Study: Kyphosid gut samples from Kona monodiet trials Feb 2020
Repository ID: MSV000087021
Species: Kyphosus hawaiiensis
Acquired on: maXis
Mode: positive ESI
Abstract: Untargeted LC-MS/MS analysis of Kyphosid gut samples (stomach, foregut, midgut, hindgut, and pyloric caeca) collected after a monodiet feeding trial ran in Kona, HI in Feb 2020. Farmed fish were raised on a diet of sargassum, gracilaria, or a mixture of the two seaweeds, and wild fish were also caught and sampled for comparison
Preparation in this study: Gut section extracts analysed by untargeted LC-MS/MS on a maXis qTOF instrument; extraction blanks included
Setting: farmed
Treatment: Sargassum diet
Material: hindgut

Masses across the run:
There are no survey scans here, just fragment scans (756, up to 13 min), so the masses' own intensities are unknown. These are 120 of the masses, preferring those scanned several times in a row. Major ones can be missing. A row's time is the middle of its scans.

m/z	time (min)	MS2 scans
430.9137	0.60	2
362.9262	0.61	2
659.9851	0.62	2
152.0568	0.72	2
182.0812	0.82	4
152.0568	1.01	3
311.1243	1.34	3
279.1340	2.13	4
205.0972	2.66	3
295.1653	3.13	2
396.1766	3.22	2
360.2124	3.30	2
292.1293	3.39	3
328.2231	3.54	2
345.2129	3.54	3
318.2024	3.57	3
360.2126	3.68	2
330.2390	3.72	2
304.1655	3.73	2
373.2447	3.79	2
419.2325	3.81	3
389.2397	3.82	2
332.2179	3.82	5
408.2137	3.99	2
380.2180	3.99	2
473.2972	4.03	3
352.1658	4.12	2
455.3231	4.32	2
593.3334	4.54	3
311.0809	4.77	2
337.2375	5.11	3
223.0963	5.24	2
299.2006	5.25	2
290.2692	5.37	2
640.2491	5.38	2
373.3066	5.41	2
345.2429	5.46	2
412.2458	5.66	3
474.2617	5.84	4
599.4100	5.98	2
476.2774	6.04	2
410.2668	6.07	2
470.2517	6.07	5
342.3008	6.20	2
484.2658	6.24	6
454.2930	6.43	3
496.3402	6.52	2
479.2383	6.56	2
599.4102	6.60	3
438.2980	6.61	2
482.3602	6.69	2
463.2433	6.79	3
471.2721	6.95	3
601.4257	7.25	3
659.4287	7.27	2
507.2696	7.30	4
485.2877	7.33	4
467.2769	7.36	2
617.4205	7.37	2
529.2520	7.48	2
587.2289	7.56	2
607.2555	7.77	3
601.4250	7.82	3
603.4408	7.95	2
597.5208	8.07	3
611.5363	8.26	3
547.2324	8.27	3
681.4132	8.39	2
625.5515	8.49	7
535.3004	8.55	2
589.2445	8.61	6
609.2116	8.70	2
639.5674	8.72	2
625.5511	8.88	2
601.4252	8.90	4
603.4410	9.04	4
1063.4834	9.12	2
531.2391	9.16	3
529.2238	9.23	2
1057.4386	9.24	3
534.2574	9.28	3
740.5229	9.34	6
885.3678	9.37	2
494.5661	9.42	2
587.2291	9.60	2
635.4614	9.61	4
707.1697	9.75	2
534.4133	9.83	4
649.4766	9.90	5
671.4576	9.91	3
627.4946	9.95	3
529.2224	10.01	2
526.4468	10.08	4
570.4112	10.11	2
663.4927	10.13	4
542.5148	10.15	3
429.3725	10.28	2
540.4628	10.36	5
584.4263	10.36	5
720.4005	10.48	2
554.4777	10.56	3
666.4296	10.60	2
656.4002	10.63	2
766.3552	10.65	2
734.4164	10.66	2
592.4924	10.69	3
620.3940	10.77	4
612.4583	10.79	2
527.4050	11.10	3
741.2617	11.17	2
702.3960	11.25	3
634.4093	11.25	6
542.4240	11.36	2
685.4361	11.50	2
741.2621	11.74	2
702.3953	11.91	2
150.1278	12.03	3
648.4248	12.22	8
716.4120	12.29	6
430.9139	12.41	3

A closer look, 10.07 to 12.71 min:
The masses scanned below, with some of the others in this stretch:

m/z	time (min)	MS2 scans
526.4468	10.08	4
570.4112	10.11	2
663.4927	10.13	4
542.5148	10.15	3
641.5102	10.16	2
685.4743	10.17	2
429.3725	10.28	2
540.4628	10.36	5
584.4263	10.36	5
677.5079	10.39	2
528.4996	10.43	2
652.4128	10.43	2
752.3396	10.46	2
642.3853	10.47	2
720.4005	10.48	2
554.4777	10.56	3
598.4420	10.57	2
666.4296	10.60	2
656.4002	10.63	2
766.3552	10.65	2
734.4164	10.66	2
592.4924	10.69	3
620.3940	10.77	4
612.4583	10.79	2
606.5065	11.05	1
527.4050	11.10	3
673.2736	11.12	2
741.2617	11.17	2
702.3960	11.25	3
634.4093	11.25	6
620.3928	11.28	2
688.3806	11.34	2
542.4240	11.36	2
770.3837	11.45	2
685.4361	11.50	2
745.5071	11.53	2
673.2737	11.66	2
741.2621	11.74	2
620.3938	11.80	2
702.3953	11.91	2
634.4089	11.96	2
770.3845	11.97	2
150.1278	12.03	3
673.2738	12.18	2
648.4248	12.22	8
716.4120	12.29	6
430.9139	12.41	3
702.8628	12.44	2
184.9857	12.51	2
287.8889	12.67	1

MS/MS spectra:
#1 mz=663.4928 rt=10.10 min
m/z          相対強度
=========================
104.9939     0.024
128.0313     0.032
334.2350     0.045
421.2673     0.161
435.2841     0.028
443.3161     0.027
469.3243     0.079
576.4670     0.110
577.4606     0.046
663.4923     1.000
[M+Na]+ of C36H68N2O7; a weak lead is Topostin D (D640), CCCCCCCCCCCCCC(CC(=O)NCC(=O)NC(CO)C(=O)O)OC(=O)CCCCCCCCCCCC(C)C or something close to it. Likely class: Carboxylic acids and derivatives.
Fragment ions:
128.0313 C3H7NNaO3+
334.2350 C18H33NNaO3+
421.2673 C21H38N2NaO5+
435.2841 C22H40N2NaO5+
577.4606 C34H61N2O5+
663.4923 C36H68N2NaO7+ precursor

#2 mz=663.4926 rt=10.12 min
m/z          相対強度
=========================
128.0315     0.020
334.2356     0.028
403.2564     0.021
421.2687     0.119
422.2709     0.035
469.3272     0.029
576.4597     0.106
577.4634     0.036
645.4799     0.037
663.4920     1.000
[M+Na]+ of C36H68N2O7; a weak lead is Topostin D (D640), CCCCCCCCCCCCCC(CC(=O)NCC(=O)NC(CO)C(=O)O)OC(=O)CCCCCCCCCCCC(C)C or something close to it. Likely class: Carboxylic acids and derivatives.
Fragment ions:
128.0315 C3H7NNaO3+
334.2356 C18H33NNaO3+
403.2564 C21H36N2NaO4+
421.2687 C21H38N2NaO5+
576.4597 C33H63NNaO5+ (C3H5NO2 lost)
663.4920 C36H68N2NaO7+ precursor

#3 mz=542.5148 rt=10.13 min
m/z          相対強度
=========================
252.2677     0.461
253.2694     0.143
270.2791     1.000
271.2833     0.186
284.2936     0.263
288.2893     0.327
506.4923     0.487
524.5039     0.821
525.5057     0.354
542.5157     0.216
Ion C33H68NO4+, likely [M+H]+ of C33H67NO4; structure open.

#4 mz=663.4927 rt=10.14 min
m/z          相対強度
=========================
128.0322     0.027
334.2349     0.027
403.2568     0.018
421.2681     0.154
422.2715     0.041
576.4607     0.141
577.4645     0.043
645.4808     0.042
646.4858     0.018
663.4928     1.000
[M+Na]+ of C36H68N2O7; a weak lead is Topostin D (D640), CCCCCCCCCCCCCC(CC(=O)NCC(=O)NC(CO)C(=O)O)OC(=O)CCCCCCCCCCCC(C)C or something close to it.
Fragment ions:
128.0322 C3H7NNaO3+
403.2568 C21H36N2NaO4+
421.2681 C21H38N2NaO5+
576.4607 C33H63NNaO5+ (C3H5NO2 lost)
645.4808 C36H66N2NaO6+ (H2O lost)
663.4928 C36H68N2NaO7+ precursor

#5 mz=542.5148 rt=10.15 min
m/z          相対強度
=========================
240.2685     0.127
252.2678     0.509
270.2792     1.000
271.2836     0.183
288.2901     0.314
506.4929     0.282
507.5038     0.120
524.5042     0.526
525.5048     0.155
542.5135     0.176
Ion C33H68NO4+, likely [M+H]+ of C33H67NO4; structure open. Likely class: Sphingolipids.
Fragment ions:
240.2685 C16H34N+
270.2792 C17H36NO+
288.2901 C17H38NO2+
506.4929 C33H64NO2+ (2 H2O lost)
524.5042 C33H66NO3+ (H2O lost)
542.5135 C33H68NO4+ precursor

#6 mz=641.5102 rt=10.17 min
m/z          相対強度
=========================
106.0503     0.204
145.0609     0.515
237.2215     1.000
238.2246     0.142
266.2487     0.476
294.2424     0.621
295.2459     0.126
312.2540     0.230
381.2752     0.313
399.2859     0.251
Elutes with scan 1, and together they fit one molecule, C36H68N2O7, as [M+Na]+ there and [M+H]+ here. The ion is then C36H69N2O7+.
Fragment ions:
106.0503 C3H8NO3+
145.0609 C5H9N2O3+
237.2215 C16H29O+
266.2487 C17H32NO+
312.2540 C18H34NO3+
381.2752 C21H37N2O4+
399.2859 C21H39N2O5+
Candidates for C36H68N2O7 [M+H]+, with the chance of each:
Topostin D (D640), CCCCCCCCCCCCCC(CC(=O)NCC(=O)NC(CO)C(=O)O)OC(=O)CCCCCCCCCCCC(C)C: 0.21
CC(C)CCCCCCCCCCCC(=O)OC(CCCCCCCCCCC(C)C)CC(=O)NCC(=O)NC(CO)C(=O)O: 0.20
NAGlySer 15:0/16:0, CCCCCCCCCCCCCCC(=O)OC(CCCCCCCC)CCCCCCC(=O)NCC(=O)NC(CO)C(=O)O: 0.13
other: 0.46

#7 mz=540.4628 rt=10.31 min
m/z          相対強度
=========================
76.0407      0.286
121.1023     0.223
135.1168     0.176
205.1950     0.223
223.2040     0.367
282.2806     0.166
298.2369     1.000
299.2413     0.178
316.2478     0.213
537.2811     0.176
The ion is C32H62NO5+. A better scan would help confirm this.

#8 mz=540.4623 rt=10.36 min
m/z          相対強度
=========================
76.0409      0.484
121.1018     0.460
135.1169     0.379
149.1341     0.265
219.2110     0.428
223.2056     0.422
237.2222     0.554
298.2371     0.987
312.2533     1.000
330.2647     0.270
[M+H]+ of C32H61NO5; a weak lead is CC(C)CCCCCCCCCCCC(=O)OC(CCCCCCCCCC(C)C)CC(=O)NCC(=O)O or something close to it. Likely class: Carboxylic acids and derivatives.
Fragment ions:
121.1018 C9H13+
135.1169 C10H15+
219.2110 C16H27+
223.2056 C15H27O+
237.2222 C16H29O+
312.2533 C18H34NO3+
330.2647 C18H36NO4+
Candidates for C32H61NO5 [M+H]+, with the chance of each:
CC(C)CCCCCCCCCCCC(=O)OC(CCCCCCCCCC(C)C)CC(=O)NCC(=O)O: 0.36
2-(8-pentadecanoyloxypentadecanoylamino)acetic acid, CCCCCCCCCCCCCCC(=O)OC(CCCCCCC)CCCCCCC(=O)NCC(=O)O: 0.06
CC(C)CCCCCCCCCCC(=O)OC(CCCCCCCCCCC(C)C)CC(=O)NCC(=O)O: 0.04
other: 0.54

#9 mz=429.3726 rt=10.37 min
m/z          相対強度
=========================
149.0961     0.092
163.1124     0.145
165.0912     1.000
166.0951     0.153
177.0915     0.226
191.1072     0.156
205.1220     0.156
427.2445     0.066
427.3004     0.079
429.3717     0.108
The ion is C29H49O2+. Likely class: Prenol lipids.
Fragment ions:
149.0961 C10H13O+
163.1124 C11H15O+
165.0912 C10H13O2+
177.0915 C11H13O2+
191.1072 C12H15O2+
205.1220 C13H17O2+
429.3717 C29H49O2+ precursor
Candidates for C29H48O2 [M+H]+, with the chance of each:
Cc1c(C)c2c(c(C)c1O)CCC(C)(C=CCC(C)CCCC(C)CCCC(C)C)O2: 0.26
other: 0.74

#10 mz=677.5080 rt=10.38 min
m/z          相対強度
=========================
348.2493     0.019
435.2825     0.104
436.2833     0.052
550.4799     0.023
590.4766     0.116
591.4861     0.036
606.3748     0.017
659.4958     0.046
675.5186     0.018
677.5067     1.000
Ion C37H70N2NaO7+, likely [M+Na]+ of C37H70N2O7; structure open.

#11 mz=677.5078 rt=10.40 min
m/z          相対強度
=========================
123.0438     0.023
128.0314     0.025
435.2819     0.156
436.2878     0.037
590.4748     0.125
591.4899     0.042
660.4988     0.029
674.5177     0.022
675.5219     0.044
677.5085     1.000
Ion C37H70N2NaO7+, likely [M+Na]+ of C37H70N2O7; structure open.

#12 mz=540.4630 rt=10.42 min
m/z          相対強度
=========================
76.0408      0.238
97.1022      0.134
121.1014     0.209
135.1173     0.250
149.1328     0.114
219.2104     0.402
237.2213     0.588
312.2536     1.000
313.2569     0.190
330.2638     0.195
Ion C32H62NO5+, likely [M+H]+ of C32H61NO5; structure open. Likely class: Carboxylic acids and derivatives.
Fragment ions:
97.1022 C7H13+
121.1014 C9H13+
135.1173 C10H15+
149.1328 C11H17+
219.2104 C16H27+
237.2213 C16H29O+
312.2536 C18H34NO3+
330.2638 C18H36NO4+
Candidates for C32H61NO5 [M+H]+, with the chance of each:
CCCCCCCCCCCCCC(=O)OC(CCCCCCCCCCCCC)CC(=O)NCC(=O)O (in silico): 0.12
CC(C)CCCCCCCCCCC(=O)OC(CCCCCCCCCCC(C)C)CC(=O)NCC(=O)O: 0.07
2-(8-tetradecanoyloxyhexadecanoylamino)acetic acid, CCCCCCCCCCCCCC(=O)OC(CCCCCCCC)CCCCCCC(=O)NCC(=O)O: 0.05
other: 0.76

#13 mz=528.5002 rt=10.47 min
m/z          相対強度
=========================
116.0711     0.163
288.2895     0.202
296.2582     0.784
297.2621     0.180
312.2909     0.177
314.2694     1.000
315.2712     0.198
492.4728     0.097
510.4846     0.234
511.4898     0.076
Ion C32H66NO4+, likely [M+H]+ of C32H65NO4; structure open.
Fragment ions:
116.0711 C5H10NO2+
288.2895 C17H38NO2+
312.2909 C19H38NO2+
314.2694 C18H36NO3+

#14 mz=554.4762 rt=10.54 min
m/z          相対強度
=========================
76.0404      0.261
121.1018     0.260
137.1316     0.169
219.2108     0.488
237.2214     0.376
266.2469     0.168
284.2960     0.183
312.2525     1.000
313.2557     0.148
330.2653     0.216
The ion is C33H64NO5+.
Fragment ions:
76.0404 C2H6NO2+
121.1018 C9H13+
219.2108 C16H27+
237.2214 C16H29O+
284.2960 C18H38NO+
330.2653 C18H36NO4+

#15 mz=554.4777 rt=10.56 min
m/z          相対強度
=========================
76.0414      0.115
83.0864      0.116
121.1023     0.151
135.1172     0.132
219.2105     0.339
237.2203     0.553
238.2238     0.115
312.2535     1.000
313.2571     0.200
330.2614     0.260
[M+H]+ of C33H63NO5; a weak lead is CC(C)CCCCCCCCCCCC(=O)OC(CCCCCCCCCCC(C)C)CC(=O)NCC(=O)O or something close to it.
Fragment ions:
83.0864 C6H11+
121.1023 C9H13+
135.1172 C10H15+
219.2105 C16H27+
312.2535 C18H34NO3+
Candidates for C33H63NO5 [M+H]+, with the chance of each:
CC(C)CCCCCCCCCCCC(=O)OC(CCCCCCCCCCC(C)C)CC(=O)NCC(=O)O: 0.11
Topostin B-553, CCCCCCCCCCCCCC(CC(=O)NCC(=O)O)OC(=O)CCCCCCCCCCCC(C)C: 0.08
other: 0.81

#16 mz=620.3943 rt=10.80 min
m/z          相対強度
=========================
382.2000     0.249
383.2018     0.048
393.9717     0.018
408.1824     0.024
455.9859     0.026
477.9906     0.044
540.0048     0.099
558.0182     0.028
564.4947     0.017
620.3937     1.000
Best ion formula, uncertain: C38H54NO6+. This spectrum alone may not be enough to confirm it.

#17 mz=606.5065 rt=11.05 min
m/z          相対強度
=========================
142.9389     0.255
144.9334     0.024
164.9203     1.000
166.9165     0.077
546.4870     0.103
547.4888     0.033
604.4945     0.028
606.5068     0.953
Likely inorganic or metal-containing ion.

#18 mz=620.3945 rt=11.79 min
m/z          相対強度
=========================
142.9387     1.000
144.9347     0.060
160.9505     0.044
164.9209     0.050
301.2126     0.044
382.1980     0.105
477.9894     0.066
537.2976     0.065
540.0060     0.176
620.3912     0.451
Best ion formula, uncertain: C38H54NO6+. This spectrum alone may not be enough to confirm it. Some main peaks are unassigned, so the spectrum may be mixed.

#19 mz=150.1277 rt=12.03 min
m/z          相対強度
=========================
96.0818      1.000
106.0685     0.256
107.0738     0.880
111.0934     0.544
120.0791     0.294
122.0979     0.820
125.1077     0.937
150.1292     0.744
Best ion formula, uncertain: C10H16N+. This spectrum alone may not be enough to confirm it.

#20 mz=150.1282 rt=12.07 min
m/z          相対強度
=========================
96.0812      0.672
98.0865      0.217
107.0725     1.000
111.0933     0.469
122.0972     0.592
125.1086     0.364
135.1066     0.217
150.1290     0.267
The ion is C10H16N+.
Fragment ions:
96.0812 C6H10N+ (C4H6 lost)
107.0725 C7H9N+•
122.0972 C8H12N+ (C2H4 lost)
150.1290 C10H16N+ precursor

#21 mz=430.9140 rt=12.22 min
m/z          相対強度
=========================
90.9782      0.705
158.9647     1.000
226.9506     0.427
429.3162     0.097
Likely salt cluster ion.

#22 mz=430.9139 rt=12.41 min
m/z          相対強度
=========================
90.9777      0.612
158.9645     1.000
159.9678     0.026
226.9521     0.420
Likely salt cluster ion.

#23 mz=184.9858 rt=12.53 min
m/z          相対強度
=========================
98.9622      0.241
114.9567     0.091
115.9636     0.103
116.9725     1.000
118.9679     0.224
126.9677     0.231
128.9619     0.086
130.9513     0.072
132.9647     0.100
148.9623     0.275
Likely inorganic or metal-containing ion.

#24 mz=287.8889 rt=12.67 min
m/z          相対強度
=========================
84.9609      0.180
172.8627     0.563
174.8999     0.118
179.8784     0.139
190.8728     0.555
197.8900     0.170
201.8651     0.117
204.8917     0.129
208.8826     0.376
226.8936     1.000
Likely inorganic or metal-containing ion.

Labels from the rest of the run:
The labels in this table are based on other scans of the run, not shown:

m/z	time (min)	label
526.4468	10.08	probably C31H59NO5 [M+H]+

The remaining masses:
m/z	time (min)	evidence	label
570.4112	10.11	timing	probably [M+2Na-H]+ of the molecule that gives 526.4468 (C31H59NO5)
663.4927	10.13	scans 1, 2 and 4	tentatively Topostin D (D640) or an isomer, C36H68N2O7 [M+Na]+
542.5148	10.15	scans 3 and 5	probably C33H67NO4 [M+H]+
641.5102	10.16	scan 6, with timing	probably [M+H]+ of the molecule that gives 663.4927 (tentatively Topostin D (D640) or an isomer)
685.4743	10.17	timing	probably [M+2Na-H]+ of the molecule that gives 663.4927 (tentatively Topostin D (D640) or an isomer)
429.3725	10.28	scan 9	C29H49O2+
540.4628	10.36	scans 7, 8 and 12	tentatively CC(C)CCCCCCCCCCCC(=O)OC(CCCCCCCCCC(C)C)CC(=O)NCC(=O)O or an isomer, C32H61NO5 [M+H]+
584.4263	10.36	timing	probably [M+2Na-H]+ of the molecule that gives 540.4628 (C32H61NO5)
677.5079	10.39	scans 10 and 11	probably C37H70N2O7 [M+Na]+
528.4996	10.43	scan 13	probably C32H65NO4 [M+H]+
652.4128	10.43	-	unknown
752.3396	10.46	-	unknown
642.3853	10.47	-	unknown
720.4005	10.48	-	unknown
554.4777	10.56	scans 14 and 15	tentatively CC(C)CCCCCCCCCCCC(=O)OC(CCCCCCCCCCC(C)C)CC(=O)NCC(=O)O or an isomer, C33H63NO5 [M+H]+
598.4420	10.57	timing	probably [M+2Na-H]+ of the molecule that gives 554.4777 (C33H63NO5)
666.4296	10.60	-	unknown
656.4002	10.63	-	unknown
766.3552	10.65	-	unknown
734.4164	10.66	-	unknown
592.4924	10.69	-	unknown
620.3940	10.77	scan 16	tentatively C38H54NO6+
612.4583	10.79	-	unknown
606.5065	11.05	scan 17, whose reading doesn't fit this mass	unknown
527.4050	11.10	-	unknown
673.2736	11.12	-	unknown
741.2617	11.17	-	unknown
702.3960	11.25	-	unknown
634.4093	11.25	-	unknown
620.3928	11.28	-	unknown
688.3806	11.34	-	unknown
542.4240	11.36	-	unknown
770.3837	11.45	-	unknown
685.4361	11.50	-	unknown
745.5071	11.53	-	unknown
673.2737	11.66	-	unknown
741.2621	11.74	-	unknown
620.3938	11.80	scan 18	tentatively C38H54NO6+ (the spectrum may be mixed)
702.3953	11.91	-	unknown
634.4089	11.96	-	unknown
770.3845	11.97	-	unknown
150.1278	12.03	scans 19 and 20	tentatively C10H16N+
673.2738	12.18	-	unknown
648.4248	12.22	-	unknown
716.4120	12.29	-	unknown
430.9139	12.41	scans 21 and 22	probably a salt cluster ion
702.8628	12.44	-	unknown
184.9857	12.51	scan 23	probably an inorganic or metal-containing ion
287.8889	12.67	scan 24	probably an inorganic or metal-containing ion

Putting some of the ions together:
- At 10.08 min, 2 masses probably come from one molecule, C31H59NO5: 526.4468 [M+H]+ and 570.4112 [M+2Na-H]+.
- At 10.13 min, 3 masses probably come from one molecule, tentatively Topostin D (D640) or an isomer (C36H68N2O7): 663.4927 [M+Na]+, 641.5102 [M+H]+ and 685.4743 [M+2Na-H]+.
- At 10.36 min, 2 masses probably come from one molecule, tentatively CC(C)CCCCCCCCCCCC(=O)OC(CCCCCCCCCC(C)C)CC(=O)NCC(=O)O or an isomer (C32H61NO5): 540.4628 [M+H]+ and 584.4263 [M+2Na-H]+.
- At 10.56 min, 2 masses probably come from one molecule, tentatively CC(C)CCCCCCCCCCCC(=O)OC(CCCCCCCCCCC(C)C)CC(=O)NCC(=O)O or an isomer (C33H63NO5): 554.4777 [M+H]+ and 598.4420 [M+2Na-H]+.